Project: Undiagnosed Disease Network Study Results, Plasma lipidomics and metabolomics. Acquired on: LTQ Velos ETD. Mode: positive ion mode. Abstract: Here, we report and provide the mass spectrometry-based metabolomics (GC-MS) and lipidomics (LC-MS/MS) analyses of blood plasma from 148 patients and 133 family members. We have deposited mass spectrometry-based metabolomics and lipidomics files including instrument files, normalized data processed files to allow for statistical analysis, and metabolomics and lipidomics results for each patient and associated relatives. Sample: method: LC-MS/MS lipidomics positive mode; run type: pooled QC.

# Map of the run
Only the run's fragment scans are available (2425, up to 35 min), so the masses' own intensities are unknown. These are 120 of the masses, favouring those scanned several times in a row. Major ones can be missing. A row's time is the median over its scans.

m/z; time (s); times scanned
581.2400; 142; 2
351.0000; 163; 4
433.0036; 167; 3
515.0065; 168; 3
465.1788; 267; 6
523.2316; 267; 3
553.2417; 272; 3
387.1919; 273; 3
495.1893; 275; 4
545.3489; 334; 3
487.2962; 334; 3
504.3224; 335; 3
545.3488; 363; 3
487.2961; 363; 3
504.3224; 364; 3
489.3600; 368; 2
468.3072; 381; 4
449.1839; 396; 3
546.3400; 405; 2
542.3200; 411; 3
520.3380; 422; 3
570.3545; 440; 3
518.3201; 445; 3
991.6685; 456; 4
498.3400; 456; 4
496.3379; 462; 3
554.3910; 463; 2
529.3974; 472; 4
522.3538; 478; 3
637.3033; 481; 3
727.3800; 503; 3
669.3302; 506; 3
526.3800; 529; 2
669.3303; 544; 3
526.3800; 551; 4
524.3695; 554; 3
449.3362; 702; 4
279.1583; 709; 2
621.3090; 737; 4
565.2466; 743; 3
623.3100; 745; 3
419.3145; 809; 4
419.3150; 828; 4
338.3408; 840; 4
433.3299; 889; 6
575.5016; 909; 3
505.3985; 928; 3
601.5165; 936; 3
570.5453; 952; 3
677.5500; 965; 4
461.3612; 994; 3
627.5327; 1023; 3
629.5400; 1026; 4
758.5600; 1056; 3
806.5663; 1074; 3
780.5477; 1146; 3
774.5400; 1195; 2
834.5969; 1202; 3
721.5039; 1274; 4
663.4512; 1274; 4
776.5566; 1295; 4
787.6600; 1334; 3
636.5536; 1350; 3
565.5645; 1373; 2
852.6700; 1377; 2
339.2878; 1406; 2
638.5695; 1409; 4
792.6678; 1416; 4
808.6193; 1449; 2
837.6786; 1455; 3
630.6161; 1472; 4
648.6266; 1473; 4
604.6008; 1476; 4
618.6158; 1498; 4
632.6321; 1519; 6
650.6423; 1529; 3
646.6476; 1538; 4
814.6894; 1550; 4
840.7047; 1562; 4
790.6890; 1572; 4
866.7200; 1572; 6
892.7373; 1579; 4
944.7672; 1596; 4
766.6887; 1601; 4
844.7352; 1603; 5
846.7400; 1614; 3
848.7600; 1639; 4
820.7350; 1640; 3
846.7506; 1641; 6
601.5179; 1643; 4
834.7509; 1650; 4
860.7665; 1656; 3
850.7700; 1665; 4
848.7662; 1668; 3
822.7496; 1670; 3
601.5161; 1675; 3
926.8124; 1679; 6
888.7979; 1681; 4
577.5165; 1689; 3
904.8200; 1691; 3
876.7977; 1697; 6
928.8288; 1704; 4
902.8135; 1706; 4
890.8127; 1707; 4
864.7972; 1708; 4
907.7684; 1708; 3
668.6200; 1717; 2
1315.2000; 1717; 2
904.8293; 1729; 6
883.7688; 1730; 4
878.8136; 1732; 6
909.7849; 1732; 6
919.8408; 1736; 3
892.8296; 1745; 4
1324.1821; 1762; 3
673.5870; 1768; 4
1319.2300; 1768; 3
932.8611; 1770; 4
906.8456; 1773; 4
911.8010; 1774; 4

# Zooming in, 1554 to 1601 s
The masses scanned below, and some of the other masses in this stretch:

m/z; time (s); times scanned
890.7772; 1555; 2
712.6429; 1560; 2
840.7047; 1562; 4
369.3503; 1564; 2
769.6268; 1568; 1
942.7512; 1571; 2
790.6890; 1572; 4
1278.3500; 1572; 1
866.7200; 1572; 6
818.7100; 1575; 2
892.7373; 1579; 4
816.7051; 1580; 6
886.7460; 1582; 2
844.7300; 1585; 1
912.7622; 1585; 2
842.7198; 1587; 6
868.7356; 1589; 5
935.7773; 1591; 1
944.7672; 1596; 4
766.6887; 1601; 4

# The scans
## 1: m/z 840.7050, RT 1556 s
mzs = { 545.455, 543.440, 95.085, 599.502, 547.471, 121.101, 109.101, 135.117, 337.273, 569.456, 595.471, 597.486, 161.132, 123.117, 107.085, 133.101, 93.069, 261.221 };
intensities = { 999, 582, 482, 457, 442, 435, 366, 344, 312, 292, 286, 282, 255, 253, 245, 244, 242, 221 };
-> triacylglycerol; TG 50:6; C53H90O6; [M+NH4]+. Only the total of carbons and double bonds is known.
Annotated peaks:
  m/z 599.502 C39H67O4+
  m/z 597.486 C39H65O4+
  m/z 595.471 C39H63O4+
  m/z 569.456 C37H61O4+
  m/z 547.471 C35H63O4+
  m/z 545.455 C35H61O4+
  m/z 543.440 C35H59O4+
  m/z 337.273 C21H37O3+
  m/z 261.221 C18H29O+
  m/z 161.132 C12H17+
  m/z 135.117 C10H15+
  m/z 133.101 C10H13+
  m/z 123.117 C9H15+
  m/z 121.101 C9H13+
  m/z 109.101 C8H13+
  m/z 107.085 C8H11+
  m/z 95.085 C7H11+
  m/z 93.069 C7H9+

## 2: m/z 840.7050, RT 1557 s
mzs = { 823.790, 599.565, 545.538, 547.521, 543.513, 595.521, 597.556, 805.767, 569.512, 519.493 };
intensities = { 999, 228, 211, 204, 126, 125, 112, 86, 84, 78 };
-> Tentative composition C53H94NO6+. A better scan would help confirm this.

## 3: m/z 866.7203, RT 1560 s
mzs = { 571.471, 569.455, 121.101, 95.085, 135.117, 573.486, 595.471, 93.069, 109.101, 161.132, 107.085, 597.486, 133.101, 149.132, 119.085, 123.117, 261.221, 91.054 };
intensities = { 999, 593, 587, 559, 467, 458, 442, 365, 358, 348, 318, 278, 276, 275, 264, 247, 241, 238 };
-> [M+NH4]+ of TG 52:7, C55H92O6 (rule-based lipid annotation).
Annotated peaks:
  m/z 597.486 C39H65O4+
  m/z 595.471 C39H63O4+
  m/z 573.486 C37H65O4+
  m/z 571.471 C37H63O4+
  m/z 569.455 C37H61O4+
  m/z 261.221 C18H29O+
  m/z 161.132 C12H17+
  m/z 149.132 C11H17+
  m/z 135.117 C10H15+
  m/z 133.101 C10H13+
  m/z 123.117 C9H15+
  m/z 121.101 C9H13+
  m/z 119.085 C9H11+
  m/z 109.101 C8H13+
  m/z 107.085 C8H11+
  m/z 95.085 C7H11+
  m/z 93.069 C7H9+
  m/z 91.054 C7H7+

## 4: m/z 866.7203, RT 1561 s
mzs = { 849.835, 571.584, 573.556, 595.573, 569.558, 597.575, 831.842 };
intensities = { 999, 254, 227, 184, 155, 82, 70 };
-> Tentative composition C55H96NO6+. A better scan would help confirm this. Some main peaks are unassigned, so the spectrum may be mixed.

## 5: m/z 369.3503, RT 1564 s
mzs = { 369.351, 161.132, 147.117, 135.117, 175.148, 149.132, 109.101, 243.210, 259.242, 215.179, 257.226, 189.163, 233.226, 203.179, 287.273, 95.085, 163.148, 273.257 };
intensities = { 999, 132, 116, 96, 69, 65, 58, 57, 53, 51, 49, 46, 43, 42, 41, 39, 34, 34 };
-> Ion formula C27H45+; adduct and structure open. Estimated probability 1.00. Class: Steroids and steroid derivatives.
Annotated peaks:
  m/z 369.351 C27H45+ precursor
  m/z 287.273 C21H35+ (C6H10 lost)
  m/z 273.257 C20H33+ (C7H12 lost)
  m/z 259.242 C19H31+
  m/z 257.226 C19H29+
  m/z 243.210 C18H27+
  m/z 233.226 C17H29+
  m/z 215.179 C16H23+
  m/z 203.179 C15H23+
  m/z 189.163 C14H21+
  m/z 175.148 C13H19+
  m/z 163.148 C12H19+
  m/z 161.132 C12H17+
  m/z 149.132 C11H17+
  m/z 147.117 C11H15+
  m/z 135.117 C10H15+
  m/z 109.101 C8H13+
  m/z 95.085 C7H11+

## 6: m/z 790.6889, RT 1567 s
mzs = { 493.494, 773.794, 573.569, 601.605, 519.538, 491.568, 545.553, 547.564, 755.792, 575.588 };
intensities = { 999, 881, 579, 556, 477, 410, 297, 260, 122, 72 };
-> Ion formula C49H92NO6+; adduct and structure open. A better scan would help confirm this.

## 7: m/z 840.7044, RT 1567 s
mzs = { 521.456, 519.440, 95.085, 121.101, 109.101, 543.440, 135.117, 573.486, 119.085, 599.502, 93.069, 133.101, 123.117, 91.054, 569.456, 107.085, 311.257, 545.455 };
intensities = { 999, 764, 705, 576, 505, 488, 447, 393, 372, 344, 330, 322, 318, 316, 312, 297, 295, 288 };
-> triacylglycerol; TG 50:6; C53H90O6; [M+NH4]+.
Annotated peaks:
  m/z 599.502 C39H67O4+
  m/z 573.486 C37H65O4+
  m/z 569.456 C37H61O4+
  m/z 545.455 C35H61O4+
  m/z 543.440 C35H59O4+
  m/z 521.456 C33H61O4+
  m/z 519.440 C33H59O4+
  m/z 311.257 C19H35O3+
  m/z 135.117 C10H15+
  m/z 133.101 C10H13+
  m/z 123.117 C9H15+
  m/z 121.101 C9H13+
  m/z 119.085 C9H11+
  m/z 109.101 C8H13+
  m/z 107.085 C8H11+
  m/z 95.085 C7H11+
  m/z 93.069 C7H9+
  m/z 91.054 C7H7+

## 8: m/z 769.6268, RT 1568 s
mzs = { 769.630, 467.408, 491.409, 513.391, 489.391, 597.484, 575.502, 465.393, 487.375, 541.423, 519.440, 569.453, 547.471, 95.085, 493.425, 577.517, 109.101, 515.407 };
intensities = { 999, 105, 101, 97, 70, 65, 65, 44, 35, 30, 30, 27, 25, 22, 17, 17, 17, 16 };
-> Likely formula C47H86O6 ([M+Na]+, ion C47H86NaO6+). Estimated probability 0.91. Class: Glycerolipids.
Annotated peaks:
  m/z 769.630 C47H86NaO6+ precursor
  m/z 597.484 C37H66NaO4+
  m/z 569.453 C35H62NaO4+
  m/z 547.471 C35H63O4+
  m/z 541.423 C33H58NaO4+
  m/z 519.440 C33H59O4+
  m/z 513.391 C31H54NaO4+
  m/z 493.425 C31H57O4+
  m/z 491.409 C31H55O4+
  m/z 487.375 C29H52NaO4+
  m/z 467.408 C29H55O4+
  m/z 465.393 C29H53O4+
  m/z 109.101 C8H13+
  m/z 95.085 C7H11+

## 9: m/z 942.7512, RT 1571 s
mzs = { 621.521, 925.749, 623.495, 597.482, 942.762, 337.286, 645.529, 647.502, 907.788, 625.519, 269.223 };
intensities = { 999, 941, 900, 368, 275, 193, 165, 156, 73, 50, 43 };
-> Ion formula C61H100NO6+; adduct and structure open. Estimated probability 0.92.
Annotated peaks:
  m/z 942.762 C61H100NO6+ precursor
  m/z 925.749 C61H99NO5+•
  m/z 647.502 C43H67O4+
  m/z 645.529 C40H71NO5+•
  m/z 625.519 C41H69O4+
  m/z 621.521 C42H69O3+

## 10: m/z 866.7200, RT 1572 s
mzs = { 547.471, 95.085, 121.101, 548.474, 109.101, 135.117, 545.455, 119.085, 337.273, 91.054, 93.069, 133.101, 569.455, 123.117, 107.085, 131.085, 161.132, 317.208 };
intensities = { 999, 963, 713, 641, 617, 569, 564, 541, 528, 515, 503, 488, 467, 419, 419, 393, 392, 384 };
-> triacylglycerol; TG 52:7; C55H92O6; [M+NH4]+. Only the total of carbons and double bonds is known.
Annotated peaks:
  m/z 569.455 C37H61O4+
  m/z 547.471 C35H63O4+
  m/z 545.455 C35H61O4+
  m/z 337.273 C21H37O3+
  m/z 161.132 C12H17+
  m/z 135.117 C10H15+
  m/z 133.101 C10H13+
  m/z 131.085 C10H11+
  m/z 123.117 C9H15+
  m/z 121.101 C9H13+
  m/z 119.085 C9H11+
  m/z 109.101 C8H13+
  m/z 107.085 C8H11+
  m/z 95.085 C7H11+
  m/z 93.069 C7H9+
  m/z 91.054 C7H7+

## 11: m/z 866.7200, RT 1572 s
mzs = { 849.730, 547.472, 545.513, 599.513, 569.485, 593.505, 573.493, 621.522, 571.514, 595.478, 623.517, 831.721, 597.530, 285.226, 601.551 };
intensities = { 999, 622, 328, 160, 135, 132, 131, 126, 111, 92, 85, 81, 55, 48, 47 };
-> Ion formula C55H96NO6+; adduct and structure open. A better scan would help confirm this. Estimated probability 0.93.
Annotated peaks:
  m/z 621.522 C42H69O3+
  m/z 547.472 C35H63O4+
  m/z 545.513 C33H69O5+

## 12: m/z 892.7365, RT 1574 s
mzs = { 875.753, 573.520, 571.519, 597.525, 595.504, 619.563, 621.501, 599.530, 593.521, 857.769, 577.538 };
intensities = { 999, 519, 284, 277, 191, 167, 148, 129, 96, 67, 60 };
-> Tentative composition C57H98NO6+. A better scan would help confirm this.

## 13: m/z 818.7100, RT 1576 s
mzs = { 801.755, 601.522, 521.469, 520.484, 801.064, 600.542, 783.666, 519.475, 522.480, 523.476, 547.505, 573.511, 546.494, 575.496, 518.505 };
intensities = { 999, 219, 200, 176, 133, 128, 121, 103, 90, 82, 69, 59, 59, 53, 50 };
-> Tentative composition C51H94NO6+. What was isolated is the M+2 isotope of that ion.

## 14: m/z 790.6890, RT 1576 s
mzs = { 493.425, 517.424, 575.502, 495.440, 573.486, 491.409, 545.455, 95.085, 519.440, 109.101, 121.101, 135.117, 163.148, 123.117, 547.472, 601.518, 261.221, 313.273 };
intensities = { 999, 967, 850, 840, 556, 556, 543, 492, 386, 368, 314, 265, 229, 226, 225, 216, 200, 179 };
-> triacylglycerol; TG 46:3; C49H88O6; [M+NH4]+.
Annotated peaks:
  m/z 601.518 C39H69O4+
  m/z 575.502 C37H67O4+
  m/z 573.486 C37H65O4+
  m/z 547.472 C35H63O4+
  m/z 545.455 C35H61O4+
  m/z 519.440 C33H59O4+
  m/z 517.424 C33H57O4+
  m/z 495.440 C31H59O4+
  m/z 493.425 C31H57O4+
  m/z 491.409 C31H55O4+
  m/z 313.273 C19H37O3+
  m/z 261.221 C18H29O+
  m/z 163.148 C12H19+
  m/z 135.117 C10H15+
  m/z 123.117 C9H15+
  m/z 121.101 C9H13+
  m/z 109.101 C8H13+
  m/z 95.085 C7H11+

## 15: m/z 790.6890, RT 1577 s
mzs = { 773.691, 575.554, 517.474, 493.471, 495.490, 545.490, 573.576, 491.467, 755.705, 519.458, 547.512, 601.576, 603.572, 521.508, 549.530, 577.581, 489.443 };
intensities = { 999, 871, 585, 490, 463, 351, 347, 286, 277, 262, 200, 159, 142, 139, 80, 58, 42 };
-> Tentative composition C49H92NO6+.

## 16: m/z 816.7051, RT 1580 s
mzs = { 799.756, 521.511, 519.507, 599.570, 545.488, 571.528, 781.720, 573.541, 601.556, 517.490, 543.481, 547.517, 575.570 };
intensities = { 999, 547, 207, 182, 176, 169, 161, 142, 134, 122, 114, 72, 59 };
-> Tentative composition C51H94NO6+.

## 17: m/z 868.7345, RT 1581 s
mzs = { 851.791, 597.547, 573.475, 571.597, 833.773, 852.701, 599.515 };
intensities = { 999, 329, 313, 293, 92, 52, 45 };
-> Tentative composition C55H98NO6+. A better scan would help confirm this. Some main peaks are unassigned, so the spectrum may be mixed.

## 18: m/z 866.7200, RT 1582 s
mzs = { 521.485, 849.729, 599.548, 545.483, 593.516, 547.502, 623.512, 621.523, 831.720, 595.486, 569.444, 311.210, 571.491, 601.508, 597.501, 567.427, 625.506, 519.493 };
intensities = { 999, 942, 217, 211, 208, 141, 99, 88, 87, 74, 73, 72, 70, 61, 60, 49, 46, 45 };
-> Tentative composition C55H96NO6+.

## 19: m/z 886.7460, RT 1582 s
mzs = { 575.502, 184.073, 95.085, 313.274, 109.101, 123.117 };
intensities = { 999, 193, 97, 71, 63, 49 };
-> Likely formula C55H96O7 ([M+NH4]+, ion C55H100NO7+). Estimated probability 0.89. Class: Glycerolipids.
Annotated peaks:
  m/z 575.502 C37H67O4+
  m/z 313.274 C19H37O3+
  m/z 123.117 C9H15+
  m/z 109.101 C8H13+
  m/z 95.085 C7H11+

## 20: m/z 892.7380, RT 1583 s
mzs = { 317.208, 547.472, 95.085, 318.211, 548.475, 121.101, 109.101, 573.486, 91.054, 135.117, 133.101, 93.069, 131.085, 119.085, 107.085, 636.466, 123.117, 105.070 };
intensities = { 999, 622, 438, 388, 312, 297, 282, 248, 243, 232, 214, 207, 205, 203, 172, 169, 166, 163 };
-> Ion formula C57H98NO6+; adduct and structure open. Estimated probability 1.00. Class: Glycerolipids.
Annotated peaks:
  m/z 573.486 C37H65O4+
  m/z 547.472 C35H63O4+
  m/z 135.117 C10H15+
  m/z 133.101 C10H13+
  m/z 131.085 C10H11+
  m/z 123.117 C9H15+
  m/z 121.101 C9H13+
  m/z 119.085 C9H11+
  m/z 109.101 C8H13+
  m/z 107.085 C8H11+
  m/z 105.070 C8H9+
  m/z 95.085 C7H11+
  m/z 93.069 C7H9+
  m/z 91.054 C7H7+

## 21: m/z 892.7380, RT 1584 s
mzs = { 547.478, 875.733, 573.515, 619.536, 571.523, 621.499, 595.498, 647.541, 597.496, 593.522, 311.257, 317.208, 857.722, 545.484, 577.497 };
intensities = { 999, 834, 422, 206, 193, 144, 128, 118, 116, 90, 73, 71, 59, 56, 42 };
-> Tentative composition C57H98NO6+. A better scan would help confirm this. Estimated probability 0.86.
Annotated peaks:
  m/z 875.733 C57H97NO5+•
  m/z 647.541 C44H71O3+
  m/z 577.497 C40H65O2+
  m/z 571.523 C42H67+
  m/z 311.257 C19H35O3+

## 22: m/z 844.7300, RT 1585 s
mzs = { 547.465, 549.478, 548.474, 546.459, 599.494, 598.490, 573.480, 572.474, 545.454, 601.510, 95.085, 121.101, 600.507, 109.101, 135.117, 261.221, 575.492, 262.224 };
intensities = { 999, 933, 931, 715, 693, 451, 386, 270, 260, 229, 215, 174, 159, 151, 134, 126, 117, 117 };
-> Tentative composition C53H96NO6+. What was isolated is the M+2 isotope of that ion.

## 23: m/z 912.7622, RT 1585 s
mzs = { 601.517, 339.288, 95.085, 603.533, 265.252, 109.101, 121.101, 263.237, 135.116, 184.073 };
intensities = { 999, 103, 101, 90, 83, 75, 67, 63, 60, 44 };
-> Tentative composition C57H102NO7+.
Annotated peaks:
  m/z 603.533 C39H71O4+
  m/z 601.517 C39H69O4+
  m/z 339.288 C21H39O3+
  m/z 265.252 C18H33O+
  m/z 263.237 C18H31O+
  m/z 135.116 C10H15+
  m/z 121.101 C9H13+
  m/z 109.101 C8H13+
  m/z 95.085 C7H11+

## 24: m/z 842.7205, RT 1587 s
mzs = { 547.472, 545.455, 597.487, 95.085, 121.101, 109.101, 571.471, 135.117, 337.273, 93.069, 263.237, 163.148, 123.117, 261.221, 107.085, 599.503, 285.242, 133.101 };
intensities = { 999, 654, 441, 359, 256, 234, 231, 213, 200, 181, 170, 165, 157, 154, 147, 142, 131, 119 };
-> triacylglycerol; TG 50:5; C53H92O6; [M+NH4]+.
Annotated peaks:
  m/z 599.503 C39H67O4+
  m/z 597.487 C39H65O4+
  m/z 571.471 C37H63O4+
  m/z 547.472 C35H63O4+
  m/z 545.455 C35H61O4+
  m/z 337.273 C21H37O3+
  m/z 285.242 C17H33O3+
  m/z 263.237 C18H31O+
  m/z 261.221 C18H29O+
  m/z 163.148 C12H19+
  m/z 135.117 C10H15+
  m/z 133.101 C10H13+
  m/z 123.117 C9H15+
  m/z 121.101 C9H13+
  m/z 109.101 C8H13+
  m/z 107.085 C8H11+
  m/z 95.085 C7H11+
  m/z 93.069 C7H9+

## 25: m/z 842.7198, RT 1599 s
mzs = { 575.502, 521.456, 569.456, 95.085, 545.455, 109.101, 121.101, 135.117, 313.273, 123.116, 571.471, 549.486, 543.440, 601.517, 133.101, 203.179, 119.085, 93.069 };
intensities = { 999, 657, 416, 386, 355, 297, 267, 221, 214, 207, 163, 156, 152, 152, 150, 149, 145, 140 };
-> Level 3: TG 50:5 | C53H92O6 | [M+NH4]+.
Annotated peaks:
  m/z 601.517 C39H69O4+
  m/z 575.502 C37H67O4+
  m/z 571.471 C37H63O4+
  m/z 569.456 C37H61O4+
  m/z 549.486 C35H65O4+
  m/z 545.455 C35H61O4+
  m/z 543.440 C35H59O4+
  m/z 521.456 C33H61O4+
  m/z 313.273 C19H37O3+
  m/z 203.179 C15H23+
  m/z 135.117 C10H15+
  m/z 133.101 C10H13+
  m/z 123.116 C9H15+
  m/z 121.101 C9H13+
  m/z 119.085 C9H11+
  m/z 109.101 C8H13+
  m/z 95.085 C7H11+
  m/z 93.069 C7H9+

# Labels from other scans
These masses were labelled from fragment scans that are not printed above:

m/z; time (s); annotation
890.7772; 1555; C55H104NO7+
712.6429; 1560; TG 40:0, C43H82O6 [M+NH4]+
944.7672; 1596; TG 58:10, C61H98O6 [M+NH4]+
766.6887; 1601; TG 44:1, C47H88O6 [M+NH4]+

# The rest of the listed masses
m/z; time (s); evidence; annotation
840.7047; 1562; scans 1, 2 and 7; TG 50:6, C53H90O6 [M+NH4]+
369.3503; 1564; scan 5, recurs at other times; C27H45+ (perhaps background, or a peak's tail)
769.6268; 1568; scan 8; probably C47H86O6 [M+Na]+
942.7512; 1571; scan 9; C61H100NO6+
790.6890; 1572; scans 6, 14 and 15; TG 46:3, C49H88O6 [M+NH4]+
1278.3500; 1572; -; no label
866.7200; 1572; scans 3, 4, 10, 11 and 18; TG 52:7, C55H92O6 [M+NH4]+
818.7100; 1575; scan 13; perhaps an isotope peak of C51H94NO6+
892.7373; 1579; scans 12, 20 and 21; tentatively C57H98NO6+
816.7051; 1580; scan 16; tentatively C51H94NO6+
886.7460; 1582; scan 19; probably C55H96O7 [M+NH4]+
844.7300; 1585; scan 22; perhaps an isotope peak of C53H96NO6+
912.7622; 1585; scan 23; tentatively C57H102NO7+
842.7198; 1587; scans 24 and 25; TG 50:5, C53H92O6 [M+NH4]+
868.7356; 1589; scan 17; tentatively C55H98NO6+ (the spectrum may be mixed)
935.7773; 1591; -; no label